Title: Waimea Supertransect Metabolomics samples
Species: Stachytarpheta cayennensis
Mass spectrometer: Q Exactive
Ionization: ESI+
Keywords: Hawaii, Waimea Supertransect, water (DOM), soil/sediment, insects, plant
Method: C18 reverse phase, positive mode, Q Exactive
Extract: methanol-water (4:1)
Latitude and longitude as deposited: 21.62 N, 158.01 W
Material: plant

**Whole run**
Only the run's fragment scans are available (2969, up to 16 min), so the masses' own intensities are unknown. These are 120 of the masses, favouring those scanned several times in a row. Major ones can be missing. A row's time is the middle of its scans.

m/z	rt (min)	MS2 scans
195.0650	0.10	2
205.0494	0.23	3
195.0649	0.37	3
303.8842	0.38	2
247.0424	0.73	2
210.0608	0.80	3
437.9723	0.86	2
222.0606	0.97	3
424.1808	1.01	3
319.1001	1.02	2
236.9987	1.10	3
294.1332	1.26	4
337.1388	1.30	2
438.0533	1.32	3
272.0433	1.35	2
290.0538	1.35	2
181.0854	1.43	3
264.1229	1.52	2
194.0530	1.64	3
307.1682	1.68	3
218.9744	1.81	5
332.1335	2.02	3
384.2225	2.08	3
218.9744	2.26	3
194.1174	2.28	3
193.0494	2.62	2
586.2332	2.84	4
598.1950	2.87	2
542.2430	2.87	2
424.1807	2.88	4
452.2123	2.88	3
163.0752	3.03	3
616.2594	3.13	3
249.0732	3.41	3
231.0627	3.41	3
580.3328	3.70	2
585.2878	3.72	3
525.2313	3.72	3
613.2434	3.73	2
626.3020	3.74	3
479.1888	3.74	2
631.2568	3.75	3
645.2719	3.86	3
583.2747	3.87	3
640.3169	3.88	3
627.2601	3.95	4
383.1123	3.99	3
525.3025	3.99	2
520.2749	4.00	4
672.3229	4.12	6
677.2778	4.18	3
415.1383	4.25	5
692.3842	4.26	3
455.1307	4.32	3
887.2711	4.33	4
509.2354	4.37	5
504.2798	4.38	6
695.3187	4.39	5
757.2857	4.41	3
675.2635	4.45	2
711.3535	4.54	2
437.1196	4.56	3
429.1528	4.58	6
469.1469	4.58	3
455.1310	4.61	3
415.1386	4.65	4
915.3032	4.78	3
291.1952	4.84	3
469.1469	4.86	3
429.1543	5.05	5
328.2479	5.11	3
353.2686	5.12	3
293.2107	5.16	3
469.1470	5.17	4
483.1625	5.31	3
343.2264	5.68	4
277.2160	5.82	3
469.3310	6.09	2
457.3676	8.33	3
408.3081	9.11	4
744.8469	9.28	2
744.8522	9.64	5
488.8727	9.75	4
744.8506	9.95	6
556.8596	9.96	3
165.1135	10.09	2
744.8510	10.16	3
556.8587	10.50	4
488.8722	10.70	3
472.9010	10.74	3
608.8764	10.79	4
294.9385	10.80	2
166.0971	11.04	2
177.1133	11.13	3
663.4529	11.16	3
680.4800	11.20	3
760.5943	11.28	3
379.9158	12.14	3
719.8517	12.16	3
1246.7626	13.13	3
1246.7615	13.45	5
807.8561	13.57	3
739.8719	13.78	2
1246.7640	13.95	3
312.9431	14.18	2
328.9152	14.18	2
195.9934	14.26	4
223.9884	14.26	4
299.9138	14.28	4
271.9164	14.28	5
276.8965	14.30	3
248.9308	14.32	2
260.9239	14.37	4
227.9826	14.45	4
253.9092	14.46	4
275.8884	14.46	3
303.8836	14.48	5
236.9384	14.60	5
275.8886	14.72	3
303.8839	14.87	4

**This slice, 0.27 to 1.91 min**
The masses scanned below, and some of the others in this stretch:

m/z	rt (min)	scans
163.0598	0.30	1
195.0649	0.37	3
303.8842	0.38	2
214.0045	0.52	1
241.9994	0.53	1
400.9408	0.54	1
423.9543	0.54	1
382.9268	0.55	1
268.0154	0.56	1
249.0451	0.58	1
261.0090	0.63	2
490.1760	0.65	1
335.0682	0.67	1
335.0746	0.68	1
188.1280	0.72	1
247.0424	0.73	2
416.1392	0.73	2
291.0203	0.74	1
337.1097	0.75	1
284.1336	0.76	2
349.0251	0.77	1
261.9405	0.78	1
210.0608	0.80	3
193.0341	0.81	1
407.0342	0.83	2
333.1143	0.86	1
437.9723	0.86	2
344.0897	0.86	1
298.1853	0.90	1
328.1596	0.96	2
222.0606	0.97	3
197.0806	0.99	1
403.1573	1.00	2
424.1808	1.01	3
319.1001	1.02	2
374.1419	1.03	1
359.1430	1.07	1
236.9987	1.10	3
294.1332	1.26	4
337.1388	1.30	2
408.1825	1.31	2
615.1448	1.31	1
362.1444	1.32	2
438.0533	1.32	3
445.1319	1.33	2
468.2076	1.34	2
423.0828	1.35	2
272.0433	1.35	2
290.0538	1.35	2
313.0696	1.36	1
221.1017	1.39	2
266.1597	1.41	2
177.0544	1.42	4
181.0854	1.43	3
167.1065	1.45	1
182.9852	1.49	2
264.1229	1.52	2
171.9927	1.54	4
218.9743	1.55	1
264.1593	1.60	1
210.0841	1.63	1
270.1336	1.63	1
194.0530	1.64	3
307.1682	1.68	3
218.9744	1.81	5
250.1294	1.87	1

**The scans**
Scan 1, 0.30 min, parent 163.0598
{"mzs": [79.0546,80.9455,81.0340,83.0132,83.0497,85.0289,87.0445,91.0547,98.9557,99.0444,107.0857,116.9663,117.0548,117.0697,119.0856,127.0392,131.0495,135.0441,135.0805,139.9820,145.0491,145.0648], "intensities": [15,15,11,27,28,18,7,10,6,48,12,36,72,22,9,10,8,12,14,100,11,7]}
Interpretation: Ion formula C6H11O5+; adduct and structure open.

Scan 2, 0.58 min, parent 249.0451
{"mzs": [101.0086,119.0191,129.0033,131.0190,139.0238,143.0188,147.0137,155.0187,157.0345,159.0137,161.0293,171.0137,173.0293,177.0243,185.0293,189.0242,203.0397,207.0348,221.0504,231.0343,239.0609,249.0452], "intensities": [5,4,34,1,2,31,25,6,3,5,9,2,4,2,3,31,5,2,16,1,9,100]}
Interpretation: Precursor loses CO to 221.0504, CH2O2 to 203.0397, C2H4O2 to 189.0242. No confident formula. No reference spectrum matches.

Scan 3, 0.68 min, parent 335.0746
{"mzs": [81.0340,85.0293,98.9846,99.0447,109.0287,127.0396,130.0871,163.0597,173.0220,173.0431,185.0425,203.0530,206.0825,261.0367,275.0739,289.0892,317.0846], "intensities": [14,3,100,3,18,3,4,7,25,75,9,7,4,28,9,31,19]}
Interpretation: Best ion formula, uncertain: C9H20O11P+. This scan alone may not settle the call.
Fragment ions:
- 261.0367 = C6H14O9P+ (C3H6O2 lost)
- 173.0220 = C3H10O6P+
- 163.0597 = C6H11O5+
- 109.0287 = C6H5O2+
- 98.9846 = H4O4P+
- 81.0340 = C5H5O+
Chance of each structure for C9H19O11P [M+H]+:
- 0.18 Glycerylphosphoinositol, O=P(O)(OCC(O)CO)OC1C(O)C(O)C(O)C(O)C1O
- 0.82 something else

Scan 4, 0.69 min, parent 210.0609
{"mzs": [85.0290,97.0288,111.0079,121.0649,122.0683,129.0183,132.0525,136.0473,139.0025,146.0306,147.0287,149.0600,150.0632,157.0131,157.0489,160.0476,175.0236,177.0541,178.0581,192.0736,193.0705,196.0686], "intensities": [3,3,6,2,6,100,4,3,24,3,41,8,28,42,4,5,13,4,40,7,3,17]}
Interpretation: Tentatively Citric acid, O=C(O)CC(O)(CC(=O)O)C(=O)O (C6H8O7, [M+NH4]+). Likely class: Carboxylic acids and derivatives.
Fragment ions:
- 175.0236 = C6H7O6+ (H2O + NH3 lost)
- 157.0131 = C6H5O5+ (2 H2O + NH3 lost)
- 147.0287 = C5H7O5+ (CH5NO2 lost)
- 129.0183 = C5H5O4+
- 111.0079 = C5H3O3+
Chance of each structure for C6H8O7 [M+NH4]+:
- 0.65 Citric acid, O=C(O)CC(O)(CC(=O)O)C(=O)O
- 0.11 2-(dioxiran-3-ylmethyl)-2-hydroxybutanedioic acid, O=C(O)CC(O)(CC1OO1)C(=O)O
- 0.05 2-[(3R)-3,5,5-trihydroxy-2-oxooxolan-3-yl]acetic acid, O=C(O)CC1(O)CC(O)(O)OC1=O
- 0.03 1-hydroxypropane-1,1,3-tricarboxylic acid, O=C(O)CCC(O)(C(=O)O)C(=O)O
- 0.16 something else

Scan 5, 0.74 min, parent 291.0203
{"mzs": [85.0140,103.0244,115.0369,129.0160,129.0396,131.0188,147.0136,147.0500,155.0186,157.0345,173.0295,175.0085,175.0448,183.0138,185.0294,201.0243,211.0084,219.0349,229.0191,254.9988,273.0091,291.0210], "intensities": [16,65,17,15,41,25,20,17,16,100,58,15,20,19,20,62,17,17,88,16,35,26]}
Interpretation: Precursor loses H2O to 273.0091, 2 H2O to 254.9988. No confident formula. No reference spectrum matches.

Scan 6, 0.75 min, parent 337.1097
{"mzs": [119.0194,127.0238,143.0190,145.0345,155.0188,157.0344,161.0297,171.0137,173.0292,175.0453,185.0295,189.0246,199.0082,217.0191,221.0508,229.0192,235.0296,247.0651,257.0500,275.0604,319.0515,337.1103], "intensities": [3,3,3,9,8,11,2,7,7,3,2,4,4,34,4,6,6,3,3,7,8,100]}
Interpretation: Ranked ion formulas (unconfirmed): C11H22NaO10+ 0.10. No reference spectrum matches.

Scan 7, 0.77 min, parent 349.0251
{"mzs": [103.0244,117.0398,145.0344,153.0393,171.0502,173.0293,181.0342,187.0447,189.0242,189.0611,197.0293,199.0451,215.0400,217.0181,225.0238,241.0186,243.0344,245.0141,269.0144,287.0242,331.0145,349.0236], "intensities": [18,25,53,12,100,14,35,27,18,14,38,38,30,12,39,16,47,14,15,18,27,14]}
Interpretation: Precursor loses H2O to 331.0145. No confident formula. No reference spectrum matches.

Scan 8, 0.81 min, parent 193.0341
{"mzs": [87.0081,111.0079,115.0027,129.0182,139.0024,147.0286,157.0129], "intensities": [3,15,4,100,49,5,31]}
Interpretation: Comes out with scan 4, and together they fit one molecule, C6H8O7, as [M+NH4]+ there and [M+H]+ here. Neutral formula C6H8O7 ([M+H]+); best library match Citric acid, SMILES O=C(O)CC(O)(CC(=O)O)C(=O)O.
Fragment ions:
- 157.0129 = C6H5O5+ (2 H2O lost)
- 147.0286 = C5H7O5+ (CH2O2 lost)
- 129.0182 = C5H5O4+ (CH2O2 + H2O lost)
- 115.0027 = C4H3O4+ (C2H6O3 lost)
- 111.0079 = C5H3O3+

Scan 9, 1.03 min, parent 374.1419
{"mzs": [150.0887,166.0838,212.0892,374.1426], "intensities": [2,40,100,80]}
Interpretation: Best ion formula, uncertain: C14H25NNaO9+. This ion alone may not settle the call.
Fragment ions:
- 374.1426 = C14H25NNaO9+ precursor
- 212.0892 = C8H15NNaO4+
- 166.0838 = C7H13NNaO2+

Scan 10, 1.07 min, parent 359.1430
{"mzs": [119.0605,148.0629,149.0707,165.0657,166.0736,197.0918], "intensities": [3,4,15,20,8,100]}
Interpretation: Precursor loses C6H10O5 to 197.0918. By mass alone: 165.0657 C8H9N2O2+, 149.0707 C8H9N2O+. Ranked ion formulas (unconfirmed): C19H23N2O3S+ 0.21. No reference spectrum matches.

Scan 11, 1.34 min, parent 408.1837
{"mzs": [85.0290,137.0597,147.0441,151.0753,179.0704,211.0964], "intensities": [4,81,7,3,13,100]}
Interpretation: Ranked ion formulas (unconfirmed): C21H30NO5S+ 0.82. The first would be C21H29NO5S as [M+H]+. Assuming C21H30NO5S+: fragment formulas: 211.0964 C11H15O4+, 179.0704 C10H11O3+, 147.0441 C9H7O2+, 137.0597 C8H9O2+, 85.0290 C4H5O2+. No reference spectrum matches.

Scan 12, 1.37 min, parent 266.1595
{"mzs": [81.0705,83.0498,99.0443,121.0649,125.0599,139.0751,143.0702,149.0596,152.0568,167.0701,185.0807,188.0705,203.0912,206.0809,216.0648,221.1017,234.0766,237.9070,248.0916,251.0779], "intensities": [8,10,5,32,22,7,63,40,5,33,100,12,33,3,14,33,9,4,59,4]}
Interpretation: Best ion formula, uncertain: C11H24NO6+.
Fragment ions:
- 221.1017 = C9H17O6+ (C2H7N lost)
- 203.0912 = C9H15O5+
- 185.0807 = C9H13O4+
- 167.0701 = C9H11O3+
- 149.0596 = C9H9O2+
- 143.0702 = C7H11O3+
- 139.0751 = C8H11O2+
- 125.0599 = C7H9O2+
- 121.0649 = C8H9O+
- 99.0443 = C5H7O2+
- 83.0498 = C5H7O+
- 81.0705 = C6H9+

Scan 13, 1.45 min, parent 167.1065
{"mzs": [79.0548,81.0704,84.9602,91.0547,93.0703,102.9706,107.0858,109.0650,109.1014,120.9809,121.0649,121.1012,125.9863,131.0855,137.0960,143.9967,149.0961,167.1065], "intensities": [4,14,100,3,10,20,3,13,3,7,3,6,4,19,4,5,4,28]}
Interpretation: Ion formula C10H15O2+; adduct and structure open. Much of the strong signal is not assigned to this ion.

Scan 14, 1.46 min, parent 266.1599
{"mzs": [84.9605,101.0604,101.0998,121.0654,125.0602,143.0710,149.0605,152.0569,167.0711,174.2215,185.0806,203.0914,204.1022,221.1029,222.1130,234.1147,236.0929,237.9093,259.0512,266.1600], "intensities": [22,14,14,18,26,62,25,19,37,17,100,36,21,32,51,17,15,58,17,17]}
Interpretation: Precursor loses C2H7N to 221.1029. No confident formula. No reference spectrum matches.

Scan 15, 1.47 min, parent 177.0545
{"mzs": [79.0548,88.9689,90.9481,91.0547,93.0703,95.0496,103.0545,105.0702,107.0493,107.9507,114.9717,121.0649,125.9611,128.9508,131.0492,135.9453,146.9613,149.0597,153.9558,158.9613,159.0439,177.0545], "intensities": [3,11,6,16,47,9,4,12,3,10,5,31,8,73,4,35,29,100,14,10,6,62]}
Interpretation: Best ion formula, uncertain: C10H9O3+.
Fragment ions:
- 177.0545 = C10H9O3+ precursor
- 159.0439 = C10H7O2+ (H2O lost)
- 149.0597 = C9H9O2+ (CO lost)
- 131.0492 = C9H7O+ (CH2O2 lost)
- 121.0649 = C8H9O+ (C2O2 lost)
- 105.0702 = C8H9+ (C2O3 lost)
- 103.0545 = C8H7+ (C2H2O3 lost)
- 95.0496 = C6H7O+ (C4H2O2 lost)
- 93.0703 = C7H9+ (C3O3 lost)
- 91.0547 = C7H7+ (C3H2O3 lost)

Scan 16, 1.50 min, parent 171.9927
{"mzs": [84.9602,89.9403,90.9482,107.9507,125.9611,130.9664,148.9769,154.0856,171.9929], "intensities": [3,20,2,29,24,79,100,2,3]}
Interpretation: Likely inorganic or metal-containing ion.

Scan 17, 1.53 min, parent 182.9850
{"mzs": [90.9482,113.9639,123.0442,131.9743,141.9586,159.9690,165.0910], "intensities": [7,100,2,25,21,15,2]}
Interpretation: Likely inorganic or metal-containing ion.

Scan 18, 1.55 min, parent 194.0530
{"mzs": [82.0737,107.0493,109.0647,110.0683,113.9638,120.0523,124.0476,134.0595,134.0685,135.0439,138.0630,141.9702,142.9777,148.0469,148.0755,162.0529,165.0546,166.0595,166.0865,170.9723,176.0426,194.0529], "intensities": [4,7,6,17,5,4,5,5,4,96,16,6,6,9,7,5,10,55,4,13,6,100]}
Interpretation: Precursor loses CO to 166.0595. No confident formula. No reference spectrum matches.

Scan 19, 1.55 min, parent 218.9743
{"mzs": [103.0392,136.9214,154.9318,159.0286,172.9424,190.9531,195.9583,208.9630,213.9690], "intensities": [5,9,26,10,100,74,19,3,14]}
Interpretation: Likely inorganic or metal-containing ion.

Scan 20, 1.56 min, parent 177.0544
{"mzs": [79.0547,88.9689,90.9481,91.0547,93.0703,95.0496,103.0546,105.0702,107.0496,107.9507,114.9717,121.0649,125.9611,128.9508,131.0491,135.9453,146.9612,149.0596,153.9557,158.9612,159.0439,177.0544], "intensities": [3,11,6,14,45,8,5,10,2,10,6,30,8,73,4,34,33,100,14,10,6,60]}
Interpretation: Best ion formula, uncertain: C10H9O3+.
Fragment ions:
- 177.0544 = C10H9O3+ precursor
- 159.0439 = C10H7O2+ (H2O lost)
- 149.0596 = C9H9O2+ (CO lost)
- 121.0649 = C8H9O+ (C2O2 lost)
- 105.0702 = C8H9+ (C2O3 lost)
- 103.0546 = C8H7+ (C2H2O3 lost)
- 95.0496 = C6H7O+ (C4H2O2 lost)
- 93.0703 = C7H9+ (C3O3 lost)
- 91.0547 = C7H7+ (C3H2O3 lost)

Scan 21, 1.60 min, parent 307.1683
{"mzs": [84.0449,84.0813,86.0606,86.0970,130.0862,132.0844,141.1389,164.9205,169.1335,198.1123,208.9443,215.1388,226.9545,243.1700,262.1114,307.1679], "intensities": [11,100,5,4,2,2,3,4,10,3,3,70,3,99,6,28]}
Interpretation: Ranked ion formulas (unconfirmed): C13H27N2O4S+ 0.81. The first would be C13H26N2O4S as [M+H]+. Assuming C13H27N2O4S+: fragments: 262.1114 C11H20NO4S+, 243.1700 C12H23N2O3+, 215.1388 C10H19N2O3+, 169.1335 C9H17N2O+, 86.0970 C5H12N+, 86.0606 C4H8NO+, 84.0813 C5H10N+, 84.0449 C4H6NO+. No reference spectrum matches.

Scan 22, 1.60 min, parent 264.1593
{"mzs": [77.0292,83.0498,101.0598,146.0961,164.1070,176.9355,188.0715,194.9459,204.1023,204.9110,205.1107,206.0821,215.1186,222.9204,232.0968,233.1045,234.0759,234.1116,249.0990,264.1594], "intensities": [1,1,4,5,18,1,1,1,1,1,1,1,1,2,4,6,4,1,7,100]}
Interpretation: Best ion formula, uncertain: C15H22NO3+.
Fragment ions:
- 264.1594 = C15H22NO3+ precursor
- 206.0821 = C11H12NO3+ (C4H10 lost)
- 204.1023 = C12H14NO2+ (C3H8O lost)
- 164.1070 = C10H14NO+
- 146.0961 = C10H12N+
- 101.0598 = C5H9O2+
- 83.0498 = C5H7O+

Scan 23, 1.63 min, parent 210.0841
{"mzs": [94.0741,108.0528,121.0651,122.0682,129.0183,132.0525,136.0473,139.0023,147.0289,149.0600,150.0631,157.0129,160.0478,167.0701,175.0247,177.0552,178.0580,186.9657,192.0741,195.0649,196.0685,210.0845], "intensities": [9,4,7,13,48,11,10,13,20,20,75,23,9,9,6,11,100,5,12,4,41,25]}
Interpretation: Ion formula C11H13O4+; adduct and structure open. The selected precursor is its M+1 isotope peak.

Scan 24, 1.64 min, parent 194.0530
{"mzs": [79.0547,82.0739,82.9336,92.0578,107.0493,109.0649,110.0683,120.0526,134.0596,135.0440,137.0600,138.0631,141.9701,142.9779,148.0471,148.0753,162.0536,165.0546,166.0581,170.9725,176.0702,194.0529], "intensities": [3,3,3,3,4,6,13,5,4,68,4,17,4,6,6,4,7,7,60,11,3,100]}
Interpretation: Precursor loses CO to 166.0581. No confident formula. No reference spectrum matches.

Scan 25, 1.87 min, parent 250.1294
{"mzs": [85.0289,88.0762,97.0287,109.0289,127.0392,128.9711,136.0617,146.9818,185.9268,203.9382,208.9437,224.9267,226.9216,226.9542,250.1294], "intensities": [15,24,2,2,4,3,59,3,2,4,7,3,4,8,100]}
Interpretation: Precursor loses C6H10O5 to 88.0762. By mass alone: 136.0617 C5H6N5+, 88.0762 C4H10NO+, 85.0289 C4H5O2+. Ranked ion formulas (unconfirmed): C11H16N5O2+ 0.45. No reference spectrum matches.

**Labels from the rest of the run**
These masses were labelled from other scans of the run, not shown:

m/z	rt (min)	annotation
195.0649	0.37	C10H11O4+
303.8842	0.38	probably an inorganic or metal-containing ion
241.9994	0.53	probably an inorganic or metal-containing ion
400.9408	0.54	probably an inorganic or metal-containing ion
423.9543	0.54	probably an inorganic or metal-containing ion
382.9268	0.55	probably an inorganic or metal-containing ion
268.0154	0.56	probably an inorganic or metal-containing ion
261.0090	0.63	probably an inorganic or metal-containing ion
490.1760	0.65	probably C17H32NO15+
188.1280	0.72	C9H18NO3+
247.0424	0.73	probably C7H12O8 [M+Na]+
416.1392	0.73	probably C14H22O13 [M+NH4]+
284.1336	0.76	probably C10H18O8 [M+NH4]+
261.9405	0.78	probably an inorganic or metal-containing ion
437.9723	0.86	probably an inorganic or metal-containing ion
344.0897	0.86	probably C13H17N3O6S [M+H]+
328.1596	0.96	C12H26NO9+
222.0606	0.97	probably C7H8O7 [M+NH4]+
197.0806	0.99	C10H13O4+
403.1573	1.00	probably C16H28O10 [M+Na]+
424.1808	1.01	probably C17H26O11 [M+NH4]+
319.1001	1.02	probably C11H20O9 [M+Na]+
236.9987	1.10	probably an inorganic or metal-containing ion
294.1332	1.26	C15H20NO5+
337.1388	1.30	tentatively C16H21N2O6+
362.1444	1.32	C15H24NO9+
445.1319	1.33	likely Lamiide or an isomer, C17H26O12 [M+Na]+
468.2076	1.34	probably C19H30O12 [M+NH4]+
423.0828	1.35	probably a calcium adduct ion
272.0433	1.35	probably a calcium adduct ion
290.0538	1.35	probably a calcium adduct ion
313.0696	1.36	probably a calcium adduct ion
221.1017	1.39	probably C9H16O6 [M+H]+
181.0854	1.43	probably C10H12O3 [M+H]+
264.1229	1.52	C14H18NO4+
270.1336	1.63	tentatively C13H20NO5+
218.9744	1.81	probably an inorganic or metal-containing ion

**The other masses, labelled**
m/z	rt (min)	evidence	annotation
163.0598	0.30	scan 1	probably C6H11O5+
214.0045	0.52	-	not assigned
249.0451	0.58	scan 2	not assigned
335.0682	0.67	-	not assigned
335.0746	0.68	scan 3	tentatively C9H20O11P+
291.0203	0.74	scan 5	not assigned
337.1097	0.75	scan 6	not assigned
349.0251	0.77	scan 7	not assigned
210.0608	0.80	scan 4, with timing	probably [M+NH4]+ of the molecule that gives 193.0341 (putatively Citric acid)
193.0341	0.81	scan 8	putatively Citric acid, C6H8O7 [M+H]+
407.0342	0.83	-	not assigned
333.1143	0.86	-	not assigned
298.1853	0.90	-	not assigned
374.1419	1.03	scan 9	tentatively C14H25NNaO9+
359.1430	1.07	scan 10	not assigned
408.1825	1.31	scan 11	not assigned
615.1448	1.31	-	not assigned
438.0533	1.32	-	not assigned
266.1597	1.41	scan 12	tentatively C11H24NO6+
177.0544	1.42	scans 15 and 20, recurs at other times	tentatively C10H9O3+ (perhaps background, or a peak's tail)
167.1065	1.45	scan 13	probably C10H15O2+ (the spectrum may be mixed)
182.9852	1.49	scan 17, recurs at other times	probably an inorganic or metal-containing ion (perhaps background, or a peak's tail)
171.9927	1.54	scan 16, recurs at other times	probably an inorganic or metal-containing ion (perhaps background, or a peak's tail)
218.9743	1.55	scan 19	probably an inorganic or metal-containing ion
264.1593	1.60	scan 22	tentatively C15H22NO3+
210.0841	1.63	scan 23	perhaps an isotope peak of C11H13O4+
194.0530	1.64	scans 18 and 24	not assigned
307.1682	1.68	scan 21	not assigned
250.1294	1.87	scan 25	not assigned

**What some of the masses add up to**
- At 0.81 min, 2 masses probably come from one molecule, putatively Citric acid (C6H8O7): 193.0341 [M+H]+ and 210.0608 [M+NH4]+.